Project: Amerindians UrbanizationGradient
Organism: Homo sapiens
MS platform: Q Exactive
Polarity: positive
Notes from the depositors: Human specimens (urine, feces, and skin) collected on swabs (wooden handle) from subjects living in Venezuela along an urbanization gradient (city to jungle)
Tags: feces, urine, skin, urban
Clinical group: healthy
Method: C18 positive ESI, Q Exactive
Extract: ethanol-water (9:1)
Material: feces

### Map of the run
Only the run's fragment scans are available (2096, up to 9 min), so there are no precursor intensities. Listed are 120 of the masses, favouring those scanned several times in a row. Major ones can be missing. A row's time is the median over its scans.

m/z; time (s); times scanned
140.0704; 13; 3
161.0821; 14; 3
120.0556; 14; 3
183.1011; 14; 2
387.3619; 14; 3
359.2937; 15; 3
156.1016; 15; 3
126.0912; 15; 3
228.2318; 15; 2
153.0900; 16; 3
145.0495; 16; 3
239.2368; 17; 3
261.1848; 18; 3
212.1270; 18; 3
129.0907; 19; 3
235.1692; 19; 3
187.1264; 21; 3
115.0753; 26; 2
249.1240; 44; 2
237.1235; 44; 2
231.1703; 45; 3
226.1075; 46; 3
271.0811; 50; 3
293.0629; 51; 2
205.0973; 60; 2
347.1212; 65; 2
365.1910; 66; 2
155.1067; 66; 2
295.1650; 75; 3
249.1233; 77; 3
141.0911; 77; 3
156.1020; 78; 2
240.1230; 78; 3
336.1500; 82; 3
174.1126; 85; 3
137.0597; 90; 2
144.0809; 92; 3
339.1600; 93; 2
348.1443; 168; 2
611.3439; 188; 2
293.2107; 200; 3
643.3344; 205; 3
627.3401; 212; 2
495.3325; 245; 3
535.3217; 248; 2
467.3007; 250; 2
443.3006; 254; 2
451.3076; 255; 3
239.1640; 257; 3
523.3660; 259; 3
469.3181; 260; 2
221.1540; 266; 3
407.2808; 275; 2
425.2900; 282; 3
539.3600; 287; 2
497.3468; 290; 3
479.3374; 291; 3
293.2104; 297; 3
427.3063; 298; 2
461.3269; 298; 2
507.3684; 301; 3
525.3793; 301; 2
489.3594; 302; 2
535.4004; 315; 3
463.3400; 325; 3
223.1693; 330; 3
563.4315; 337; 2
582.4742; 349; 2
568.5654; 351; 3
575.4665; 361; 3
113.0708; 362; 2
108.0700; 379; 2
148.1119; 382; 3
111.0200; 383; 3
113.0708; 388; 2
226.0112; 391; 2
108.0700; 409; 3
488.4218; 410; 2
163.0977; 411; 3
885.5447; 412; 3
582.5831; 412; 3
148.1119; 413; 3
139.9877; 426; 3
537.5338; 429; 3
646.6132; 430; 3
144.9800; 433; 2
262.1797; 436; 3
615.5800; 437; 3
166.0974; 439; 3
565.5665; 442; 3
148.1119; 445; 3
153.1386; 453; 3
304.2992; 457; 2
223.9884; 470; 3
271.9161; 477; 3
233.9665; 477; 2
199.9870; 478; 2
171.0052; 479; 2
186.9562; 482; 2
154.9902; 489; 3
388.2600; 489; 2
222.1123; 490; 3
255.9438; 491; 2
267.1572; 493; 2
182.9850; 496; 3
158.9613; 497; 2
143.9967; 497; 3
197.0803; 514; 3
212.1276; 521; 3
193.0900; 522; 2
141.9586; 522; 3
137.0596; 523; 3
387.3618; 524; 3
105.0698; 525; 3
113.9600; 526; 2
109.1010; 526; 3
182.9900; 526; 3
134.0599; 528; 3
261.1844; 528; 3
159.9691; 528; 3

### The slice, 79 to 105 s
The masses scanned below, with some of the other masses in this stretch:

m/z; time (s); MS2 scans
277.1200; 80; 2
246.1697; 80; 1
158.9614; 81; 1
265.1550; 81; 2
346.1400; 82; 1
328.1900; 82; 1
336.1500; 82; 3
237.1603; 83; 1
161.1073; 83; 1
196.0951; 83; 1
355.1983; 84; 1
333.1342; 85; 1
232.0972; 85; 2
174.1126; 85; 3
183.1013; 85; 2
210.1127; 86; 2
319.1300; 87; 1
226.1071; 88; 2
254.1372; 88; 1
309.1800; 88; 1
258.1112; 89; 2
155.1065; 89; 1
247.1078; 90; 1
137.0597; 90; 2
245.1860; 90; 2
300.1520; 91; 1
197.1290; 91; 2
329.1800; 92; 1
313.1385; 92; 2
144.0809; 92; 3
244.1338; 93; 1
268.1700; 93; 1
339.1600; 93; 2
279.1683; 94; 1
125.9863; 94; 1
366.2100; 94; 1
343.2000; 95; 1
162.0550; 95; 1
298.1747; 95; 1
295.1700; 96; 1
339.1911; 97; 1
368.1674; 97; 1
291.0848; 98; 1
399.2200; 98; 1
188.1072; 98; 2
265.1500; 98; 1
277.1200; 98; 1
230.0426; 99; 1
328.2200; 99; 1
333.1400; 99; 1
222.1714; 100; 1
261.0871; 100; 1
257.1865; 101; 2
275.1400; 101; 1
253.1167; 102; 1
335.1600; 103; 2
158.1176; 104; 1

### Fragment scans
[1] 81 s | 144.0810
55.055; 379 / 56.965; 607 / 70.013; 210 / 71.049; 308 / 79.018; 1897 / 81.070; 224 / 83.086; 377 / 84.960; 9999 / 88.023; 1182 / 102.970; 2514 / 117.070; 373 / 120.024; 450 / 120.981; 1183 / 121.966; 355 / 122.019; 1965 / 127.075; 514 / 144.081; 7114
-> Best ion formula, uncertain: C10H10N+. This scan alone may not settle the call. Much of the strong signal is not assigned to this ion.

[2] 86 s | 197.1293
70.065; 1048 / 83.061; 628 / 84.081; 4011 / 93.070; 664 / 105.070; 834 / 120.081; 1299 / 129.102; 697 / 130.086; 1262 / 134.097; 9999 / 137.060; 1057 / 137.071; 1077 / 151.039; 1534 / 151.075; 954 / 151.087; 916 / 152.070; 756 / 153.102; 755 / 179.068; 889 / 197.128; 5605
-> Likely formula C10H16N2O2 ([M+H]+, ion C10H17N2O2+). Estimated probability 0.87.
Possible structures for C10H16N2O2 [M+H]+ (probability): alpha-Amino-1H-pyrrole-1-hexanoic acid, NC(CCCCn1cccc1)C(=O)O, p=43%; Amyclenomycin, NC1C=CC(CCC(N)C(=O)O)C=C1, p=4%; other, p=53%
Annotated peaks: 197.128 C10H17N2O2+ (precursor); 153.102 C8H13N2O+ loss of C2H4O; 152.070 C8H10NO2+ loss of C2H7N; 151.087 C8H11N2O+ loss of C2H6O; 151.075 C9H11O2+ loss of CH6N2; 137.071 C7H9N2O+ loss of C3H8O; 137.060 C8H9O2+ loss of C2H8N2; 134.097 C9H12N+ loss of CH5NO2; 130.086 C6H12NO2+ loss of C4H5N; 129.102 C6H13N2O+ loss of C4H4O; 120.081 C8H10N+ loss of C2H7NO2; 105.070 C8H9+ loss of C2H8N2O2; 93.070 C7H9+; 84.081 C5H10N+; 83.061 C4H7N2+; 70.065 C4H8N+

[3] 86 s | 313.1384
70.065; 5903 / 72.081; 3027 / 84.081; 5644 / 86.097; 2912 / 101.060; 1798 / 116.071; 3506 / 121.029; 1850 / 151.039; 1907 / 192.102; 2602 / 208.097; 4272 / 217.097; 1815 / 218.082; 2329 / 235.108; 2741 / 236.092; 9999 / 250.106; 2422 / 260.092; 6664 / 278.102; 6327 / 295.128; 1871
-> Ion formula C14H21N2O6+; adduct and structure open. Estimated probability 0.93.
Annotated peaks: 295.128 C14H19N2O5+ loss of H2O; 278.102 C14H16NO5+ loss of H2O + NH3; 260.092 C14H14NO4+ loss of 2 H2O + NH3; 250.106 C13H16NO4+ loss of CH5NO2; 236.092 C12H14NO4+ loss of C2H7NO2; 235.108 C12H15N2O3+ loss of C2H6O3; 218.082 C12H12NO3+; 217.097 C12H13N2O2+; 208.097 C11H14NO3+; 192.102 C11H14NO2+; 151.039 C8H7O3+; 121.029 C7H5O2+; 116.071 C5H10NO2+; 101.060 C5H9O2+; 86.097 C5H12N+; 84.081 C5H10N+; 72.081 C4H10N+; 70.065 C4H8N+

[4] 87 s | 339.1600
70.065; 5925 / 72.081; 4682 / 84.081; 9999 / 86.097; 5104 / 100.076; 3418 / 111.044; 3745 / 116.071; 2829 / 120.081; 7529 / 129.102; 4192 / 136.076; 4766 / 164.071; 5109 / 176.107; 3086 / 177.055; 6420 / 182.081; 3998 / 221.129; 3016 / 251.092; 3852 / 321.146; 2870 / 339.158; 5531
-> Low-mass fragments fit 120.081 C8H10N+, 116.071 C5H10NO2+, 86.097 C5H12N+, 84.081 C5H10N+, 72.081 C4H10N+, 70.065 C4H8N+.

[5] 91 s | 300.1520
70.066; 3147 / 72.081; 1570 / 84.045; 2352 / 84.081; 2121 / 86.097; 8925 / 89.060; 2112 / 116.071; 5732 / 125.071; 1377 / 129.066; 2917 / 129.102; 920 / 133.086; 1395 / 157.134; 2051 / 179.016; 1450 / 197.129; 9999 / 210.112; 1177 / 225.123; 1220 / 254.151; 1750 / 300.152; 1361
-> Low-mass fragments fit 116.071 C5H10NO2+, 89.060 C4H9O2+, 86.097 C5H12N+, 84.081 C5H10N+, 84.045 C4H6NO+, 72.081 C4H10N+, 70.066 C4H8N+.

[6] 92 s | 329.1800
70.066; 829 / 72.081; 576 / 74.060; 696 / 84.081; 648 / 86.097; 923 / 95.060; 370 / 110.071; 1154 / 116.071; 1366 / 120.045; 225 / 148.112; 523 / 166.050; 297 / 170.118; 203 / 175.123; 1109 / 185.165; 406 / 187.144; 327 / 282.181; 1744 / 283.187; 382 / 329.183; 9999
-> Low-mass fragments fit 148.112 C10H14N+, 116.071 C5H10NO2+, 95.060 C5H7N2+, 86.097 C5H12N+, 84.081 C5H10N+, 74.060 C3H8NO+, 72.081 C4H10N+, 70.066 C4H8N+.

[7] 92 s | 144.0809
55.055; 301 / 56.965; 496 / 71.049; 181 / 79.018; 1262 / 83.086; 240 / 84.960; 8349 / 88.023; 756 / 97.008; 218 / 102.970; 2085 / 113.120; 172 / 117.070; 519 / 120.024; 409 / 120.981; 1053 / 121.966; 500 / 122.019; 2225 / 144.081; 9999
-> Best ion formula, uncertain: C10H10N+. This scan alone may not settle the call. Much of the strong signal is not assigned to this ion.

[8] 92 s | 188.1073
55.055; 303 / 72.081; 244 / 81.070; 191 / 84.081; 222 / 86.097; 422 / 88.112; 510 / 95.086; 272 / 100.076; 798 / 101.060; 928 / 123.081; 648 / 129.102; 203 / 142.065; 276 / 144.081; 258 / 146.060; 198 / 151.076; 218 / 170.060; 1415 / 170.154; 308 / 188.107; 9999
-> Best ion formula, uncertain: C12H14NO+. This scan alone may not settle the call.

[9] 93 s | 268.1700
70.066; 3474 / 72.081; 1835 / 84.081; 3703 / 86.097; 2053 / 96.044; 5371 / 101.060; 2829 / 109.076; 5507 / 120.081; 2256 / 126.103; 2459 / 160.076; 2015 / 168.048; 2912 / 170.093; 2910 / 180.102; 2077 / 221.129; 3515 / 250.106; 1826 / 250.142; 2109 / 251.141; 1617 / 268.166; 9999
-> Low-mass fragments fit 120.081 C8H10N+, 86.097 C5H12N+, 84.081 C5H10N+, 72.081 C4H10N+, 70.066 C4H8N+.

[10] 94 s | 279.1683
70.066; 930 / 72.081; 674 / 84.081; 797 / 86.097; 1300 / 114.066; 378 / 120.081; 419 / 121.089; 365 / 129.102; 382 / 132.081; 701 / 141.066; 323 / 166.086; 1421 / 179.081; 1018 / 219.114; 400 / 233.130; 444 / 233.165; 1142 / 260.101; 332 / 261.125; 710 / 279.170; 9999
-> Ranked ion formulas (unconfirmed): C15H23N2O3+, score 0.56. The first would be C15H22N2O3 as [M+H]+. Under C15H23N2O3+: assigned product ions: 233.165 C14H21N2O+, 233.130 C13H17N2O2+, 219.114 C12H15N2O2+, 179.081 C9H11N2O2+, 166.086 C9H12NO2+, 141.066 C6H9N2O2+, 132.081 C9H10N+, 129.102 C6H13N2O+, 120.081 C8H10N+, 86.097 C5H12N+, 84.081 C5H10N+, 72.081 C4H10N+, 70.066 C4H8N+. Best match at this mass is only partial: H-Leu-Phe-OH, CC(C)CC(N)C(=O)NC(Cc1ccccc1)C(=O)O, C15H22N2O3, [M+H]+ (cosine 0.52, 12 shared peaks).

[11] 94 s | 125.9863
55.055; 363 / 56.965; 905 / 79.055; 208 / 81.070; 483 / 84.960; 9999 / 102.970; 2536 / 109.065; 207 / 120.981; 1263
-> Reads as calcium adduct ion (CaC3H4NO2+). Estimated probability 0.65.

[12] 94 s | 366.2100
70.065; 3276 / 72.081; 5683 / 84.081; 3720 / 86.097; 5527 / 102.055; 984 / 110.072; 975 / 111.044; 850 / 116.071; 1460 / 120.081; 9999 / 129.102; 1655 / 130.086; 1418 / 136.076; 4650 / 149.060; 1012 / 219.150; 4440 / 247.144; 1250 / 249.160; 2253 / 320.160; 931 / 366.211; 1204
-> Low-mass fragments fit 120.081 C8H10N+, 116.071 C5H10NO2+, 102.055 C4H8NO2+, 86.097 C5H12N+, 84.081 C5H10N+, 72.081 C4H10N+, 70.065 C4H8N+.

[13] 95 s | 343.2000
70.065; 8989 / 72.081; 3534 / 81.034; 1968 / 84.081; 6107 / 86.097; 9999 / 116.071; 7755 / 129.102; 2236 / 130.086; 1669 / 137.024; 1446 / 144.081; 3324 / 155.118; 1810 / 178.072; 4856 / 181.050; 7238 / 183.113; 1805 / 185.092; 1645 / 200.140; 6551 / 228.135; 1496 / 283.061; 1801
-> Likely formula C15H26N4O5 ([M+H]+, ion C15H27N4O5+). Estimated probability 0.81.
Annotated peaks: 228.135 C10H18N3O3+; 200.140 C9H18N3O2+; 185.092 C8H13N2O3+; 183.113 C9H15N2O2+; 178.072 C9H10N2O2+•; 155.118 C8H15N2O+; 144.081 C10H10N+; 137.024 C7H5O3+; 130.086 C6H12NO2+; 129.102 C6H13N2O+; 116.071 C5H10NO2+; 86.097 C5H12N+; 84.081 C5H10N+; 81.034 C5H5O+; 72.081 C4H10N+; 70.065 C4H8N+

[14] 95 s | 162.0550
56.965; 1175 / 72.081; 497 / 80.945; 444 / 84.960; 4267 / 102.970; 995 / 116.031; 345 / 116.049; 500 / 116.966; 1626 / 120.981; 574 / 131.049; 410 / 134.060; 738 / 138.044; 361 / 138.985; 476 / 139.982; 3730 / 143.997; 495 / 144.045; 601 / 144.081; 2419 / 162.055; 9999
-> Ion formula C9H8NO2+; adduct and structure open. This scan alone may not settle the call. Much of the strong signal is not assigned to this ion.

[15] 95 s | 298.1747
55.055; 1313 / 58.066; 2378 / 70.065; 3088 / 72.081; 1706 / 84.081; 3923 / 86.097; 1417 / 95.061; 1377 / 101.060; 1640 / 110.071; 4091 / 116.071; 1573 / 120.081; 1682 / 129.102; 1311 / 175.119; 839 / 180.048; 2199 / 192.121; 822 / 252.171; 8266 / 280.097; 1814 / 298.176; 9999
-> Neutral losses: CH2O2 to 252.171. Ranked ion formulas (unconfirmed): C14H24N3O4+, score 0.51. The first would be C14H23N3O4 as [M+H]+. Under C14H24N3O4+: assigned product ions: 252.171 C13H22N3O2+, 129.102 C6H13N2O+, 120.081 C8H10N+, 116.071 C5H10NO2+, 110.071 C5H8N3+, 101.060 C5H9O2+, 95.061 C5H7N2+, 86.097 C5H12N+, 84.081 C5H10N+, 72.081 C4H10N+, 70.065 C4H8N+, 58.066 C3H8N+, 55.055 C4H7+. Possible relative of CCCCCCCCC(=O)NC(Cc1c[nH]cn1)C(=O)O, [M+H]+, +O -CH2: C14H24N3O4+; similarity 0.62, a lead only.

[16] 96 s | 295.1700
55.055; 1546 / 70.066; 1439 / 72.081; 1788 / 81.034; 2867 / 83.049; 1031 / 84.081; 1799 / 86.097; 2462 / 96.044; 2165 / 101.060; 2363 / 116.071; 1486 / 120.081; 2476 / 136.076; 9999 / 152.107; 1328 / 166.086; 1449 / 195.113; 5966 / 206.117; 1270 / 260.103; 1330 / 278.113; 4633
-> Low-mass fragments fit 120.081 C8H10N+, 116.071 C5H10NO2+, 86.097 C5H12N+, 84.081 C5H10N+, 72.081 C4H10N+, 70.066 C4H8N+, 55.055 C4H7+.

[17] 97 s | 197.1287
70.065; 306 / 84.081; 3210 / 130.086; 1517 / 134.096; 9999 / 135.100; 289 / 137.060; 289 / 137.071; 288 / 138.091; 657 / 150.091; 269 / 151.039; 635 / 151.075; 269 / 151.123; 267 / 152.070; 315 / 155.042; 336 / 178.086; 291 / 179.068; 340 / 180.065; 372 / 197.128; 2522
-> Tentatively alpha-Amino-1H-pyrrole-1-hexanoic acid, NC(CCCCn1cccc1)C(=O)O (C10H16N2O2, [M+H]+). Estimated probability 0.58. Likely class: Carboxylic acids and derivatives.
Possible structures for C10H16N2O2 [M+H]+ (probability): alpha-Amino-1H-pyrrole-1-hexanoic acid, NC(CCCCn1cccc1)C(=O)O, p=58%; Amyclenomycin, NC1C=CC(CCC(N)C(=O)O)C=C1, p=6%; other, p=36%
Annotated peaks: 197.128 C10H17N2O2+ (precursor); 138.091 C8H12NO+ loss of C2H5NO; 134.096 C9H12N+ loss of CH5NO2; 130.086 C6H12NO2+ loss of C4H5N; 84.081 C5H10N+

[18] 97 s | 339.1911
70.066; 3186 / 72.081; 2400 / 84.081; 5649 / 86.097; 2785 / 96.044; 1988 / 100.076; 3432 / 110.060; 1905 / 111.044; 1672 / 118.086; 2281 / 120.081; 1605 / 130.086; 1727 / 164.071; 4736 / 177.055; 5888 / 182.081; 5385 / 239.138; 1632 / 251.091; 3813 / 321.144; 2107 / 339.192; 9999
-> Ranked ion formulas (unconfirmed): C17H27N2O5+, score 0.87. The first would be C17H26N2O5 as [M+H]+. Under C17H27N2O5+: fragment formulas: 251.091 C13H15O5+, 239.138 C12H19N2O3+, 182.081 C9H12NO3+, 177.055 C10H9O3+, 164.071 C9H10NO2+, 130.086 C6H12NO2+, 120.081 C8H10N+, 118.086 C5H12NO2+, 111.044 C6H7O2+, 110.060 C6H8NO+, 100.076 C5H10NO+, 96.044 C5H6NO+, 86.097 C5H12N+, 84.081 C5H10N+, 72.081 C4H10N+, 70.066 C4H8N+.

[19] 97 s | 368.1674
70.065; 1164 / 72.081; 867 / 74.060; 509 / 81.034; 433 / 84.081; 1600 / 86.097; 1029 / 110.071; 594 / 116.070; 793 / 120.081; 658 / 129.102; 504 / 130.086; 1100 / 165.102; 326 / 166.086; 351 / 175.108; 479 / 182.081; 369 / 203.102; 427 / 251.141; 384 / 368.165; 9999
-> Low-mass fragments fit 120.081 C8H10N+, 116.070 C5H10NO2+, 86.097 C5H12N+, 84.081 C5H10N+, 74.060 C3H8NO+, 72.081 C4H10N+, 70.065 C4H8N+. Ranked ion formulas (unconfirmed): C13H26N3O9+, score 0.10.

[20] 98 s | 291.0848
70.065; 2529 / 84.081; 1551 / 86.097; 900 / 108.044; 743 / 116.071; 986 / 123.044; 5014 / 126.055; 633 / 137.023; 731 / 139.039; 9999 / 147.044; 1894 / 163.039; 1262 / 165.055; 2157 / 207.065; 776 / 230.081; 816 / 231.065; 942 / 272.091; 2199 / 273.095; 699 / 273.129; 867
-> Low-mass fragments fit 116.071 C5H10NO2+, 86.097 C5H12N+, 84.081 C5H10N+, 70.065 C4H8N+.

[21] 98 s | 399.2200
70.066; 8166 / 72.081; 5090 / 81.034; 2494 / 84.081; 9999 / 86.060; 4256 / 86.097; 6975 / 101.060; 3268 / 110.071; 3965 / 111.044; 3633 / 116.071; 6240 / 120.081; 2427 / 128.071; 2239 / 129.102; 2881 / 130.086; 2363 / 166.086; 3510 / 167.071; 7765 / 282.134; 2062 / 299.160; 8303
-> Low-mass fragments fit 120.081 C8H10N+, 116.071 C5H10NO2+, 86.097 C5H12N+, 86.060 C4H8NO+, 84.081 C5H10N+, 72.081 C4H10N+, 70.066 C4H8N+.

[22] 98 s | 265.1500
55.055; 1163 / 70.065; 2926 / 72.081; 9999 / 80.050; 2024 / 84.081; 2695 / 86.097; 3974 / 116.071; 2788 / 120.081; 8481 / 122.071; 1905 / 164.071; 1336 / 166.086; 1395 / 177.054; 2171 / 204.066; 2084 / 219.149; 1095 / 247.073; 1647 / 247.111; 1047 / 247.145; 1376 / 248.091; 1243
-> Low-mass fragments fit 120.081 C8H10N+, 116.071 C5H10NO2+, 86.097 C5H12N+, 84.081 C5H10N+, 80.050 C5H6N+, 72.081 C4H10N+, 70.065 C4H8N+, 55.055 C4H7+. Ranked ion formulas (unconfirmed): C9H21N4O5+, score 0.10.

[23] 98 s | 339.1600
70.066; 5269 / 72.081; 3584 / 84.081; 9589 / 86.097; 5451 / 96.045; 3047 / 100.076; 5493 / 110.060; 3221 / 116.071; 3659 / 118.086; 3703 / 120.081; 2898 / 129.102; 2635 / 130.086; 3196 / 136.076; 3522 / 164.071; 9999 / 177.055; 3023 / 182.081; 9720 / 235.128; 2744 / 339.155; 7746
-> Low-mass fragments fit 120.081 C8H10N+, 118.086 C5H12NO2+, 116.071 C5H10NO2+, 86.097 C5H12N+, 84.081 C5H10N+, 72.081 C4H10N+, 70.066 C4H8N+.

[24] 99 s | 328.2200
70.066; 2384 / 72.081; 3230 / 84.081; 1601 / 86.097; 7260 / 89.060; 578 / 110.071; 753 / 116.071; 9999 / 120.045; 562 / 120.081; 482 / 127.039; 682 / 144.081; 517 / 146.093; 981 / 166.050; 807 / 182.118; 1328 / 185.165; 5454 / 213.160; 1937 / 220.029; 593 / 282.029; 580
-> Likely formula C16H29N3O4 ([M+H]+, ion C16H30N3O4+). Estimated probability 0.94. Likely class: Carboxylic acids and derivatives.
Possible structures for C16H29N3O4 [M+H]+ (probability): Ile-Val-Pro, CCC(C)C(N)C(=O)NC(C(=O)N1CCCC1C(=O)O)C(C)C, p=10%; Val-Ile-Pro, CCC(C)C(NC(=O)C(N)C(C)C)C(=O)N1CCCC1C(=O)O, p=8%; Leu-Val-Pro, CC(C)CC(N)C(=O)NC(C(=O)N1CCCC1C(=O)O)C(C)C, p=6%; Val-Leu-Pro, CC(C)CC(NC(=O)C(N)C(C)C)C(=O)N1CCCC1C(=O)O, p=4%; other, p=72%
Annotated peaks: 213.160 C11H21N2O2+; 185.165 C10H21N2O+; 182.118 C10H16NO2+; 166.050 C8H8NO3+; 146.093 C5H12N3O2+; 144.081 C10H10N+; 127.039 C6H7O3+; 120.081 C8H10N+; 120.045 C7H6NO+; 116.071 C5H10NO2+; 110.071 C5H8N3+; 86.097 C5H12N+; 84.081 C5H10N+; 72.081 C4H10N+; 70.066 C4H8N+

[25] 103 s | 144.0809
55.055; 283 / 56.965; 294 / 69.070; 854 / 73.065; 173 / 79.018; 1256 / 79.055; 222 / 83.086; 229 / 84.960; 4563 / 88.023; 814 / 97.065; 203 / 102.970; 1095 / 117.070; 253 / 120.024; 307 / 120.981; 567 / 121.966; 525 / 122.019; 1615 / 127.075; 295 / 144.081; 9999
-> Best ion formula, uncertain: C10H10N+. This scan alone may not settle the call.

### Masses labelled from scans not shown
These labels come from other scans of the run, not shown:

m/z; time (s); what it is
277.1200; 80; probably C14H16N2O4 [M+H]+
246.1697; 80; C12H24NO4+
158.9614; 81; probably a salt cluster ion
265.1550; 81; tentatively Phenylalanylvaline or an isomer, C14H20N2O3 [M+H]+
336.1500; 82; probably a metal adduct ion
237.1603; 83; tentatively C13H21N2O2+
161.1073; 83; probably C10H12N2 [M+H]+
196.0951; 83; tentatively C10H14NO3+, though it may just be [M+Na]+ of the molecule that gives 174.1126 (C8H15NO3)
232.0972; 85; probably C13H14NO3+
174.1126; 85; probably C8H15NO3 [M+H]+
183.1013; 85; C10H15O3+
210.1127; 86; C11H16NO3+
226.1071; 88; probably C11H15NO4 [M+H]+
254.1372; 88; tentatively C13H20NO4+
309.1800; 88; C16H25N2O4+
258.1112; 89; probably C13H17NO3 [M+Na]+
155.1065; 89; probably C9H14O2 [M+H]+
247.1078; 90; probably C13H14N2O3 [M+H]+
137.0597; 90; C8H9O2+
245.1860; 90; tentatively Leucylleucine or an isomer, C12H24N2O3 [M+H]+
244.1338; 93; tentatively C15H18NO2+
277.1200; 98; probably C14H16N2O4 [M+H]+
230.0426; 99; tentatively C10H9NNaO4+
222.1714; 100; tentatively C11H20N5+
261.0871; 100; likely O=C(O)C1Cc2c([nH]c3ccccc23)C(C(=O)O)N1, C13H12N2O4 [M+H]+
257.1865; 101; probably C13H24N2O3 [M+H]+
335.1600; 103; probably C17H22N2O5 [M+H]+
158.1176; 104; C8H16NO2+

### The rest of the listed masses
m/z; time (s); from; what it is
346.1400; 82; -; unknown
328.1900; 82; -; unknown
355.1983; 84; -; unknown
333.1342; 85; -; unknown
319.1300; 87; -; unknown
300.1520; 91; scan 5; unknown
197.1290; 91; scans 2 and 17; tentatively alpha-Amino-1H-pyrrole-1-hexanoic acid, C10H16N2O2 [M+H]+
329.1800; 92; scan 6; unknown
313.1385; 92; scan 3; C14H21N2O6+
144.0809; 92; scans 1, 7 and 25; tentatively C10H10N+ (the spectrum may be mixed)
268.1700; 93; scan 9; unknown
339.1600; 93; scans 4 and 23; unknown
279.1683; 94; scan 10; unknown
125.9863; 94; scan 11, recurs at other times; probably a calcium adduct ion (perhaps background, or a peak's tail)
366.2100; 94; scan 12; unknown
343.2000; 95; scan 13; probably C15H26N4O5 [M+H]+
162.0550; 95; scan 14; probably C9H8NO2+ (the spectrum may be mixed)
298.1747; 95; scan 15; unknown
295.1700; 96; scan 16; unknown
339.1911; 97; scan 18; unknown
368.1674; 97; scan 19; unknown
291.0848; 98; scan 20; unknown
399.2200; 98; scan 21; unknown
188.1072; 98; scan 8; tentatively C12H14NO+
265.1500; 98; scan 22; unknown
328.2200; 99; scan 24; probably C16H29N3O4 [M+H]+
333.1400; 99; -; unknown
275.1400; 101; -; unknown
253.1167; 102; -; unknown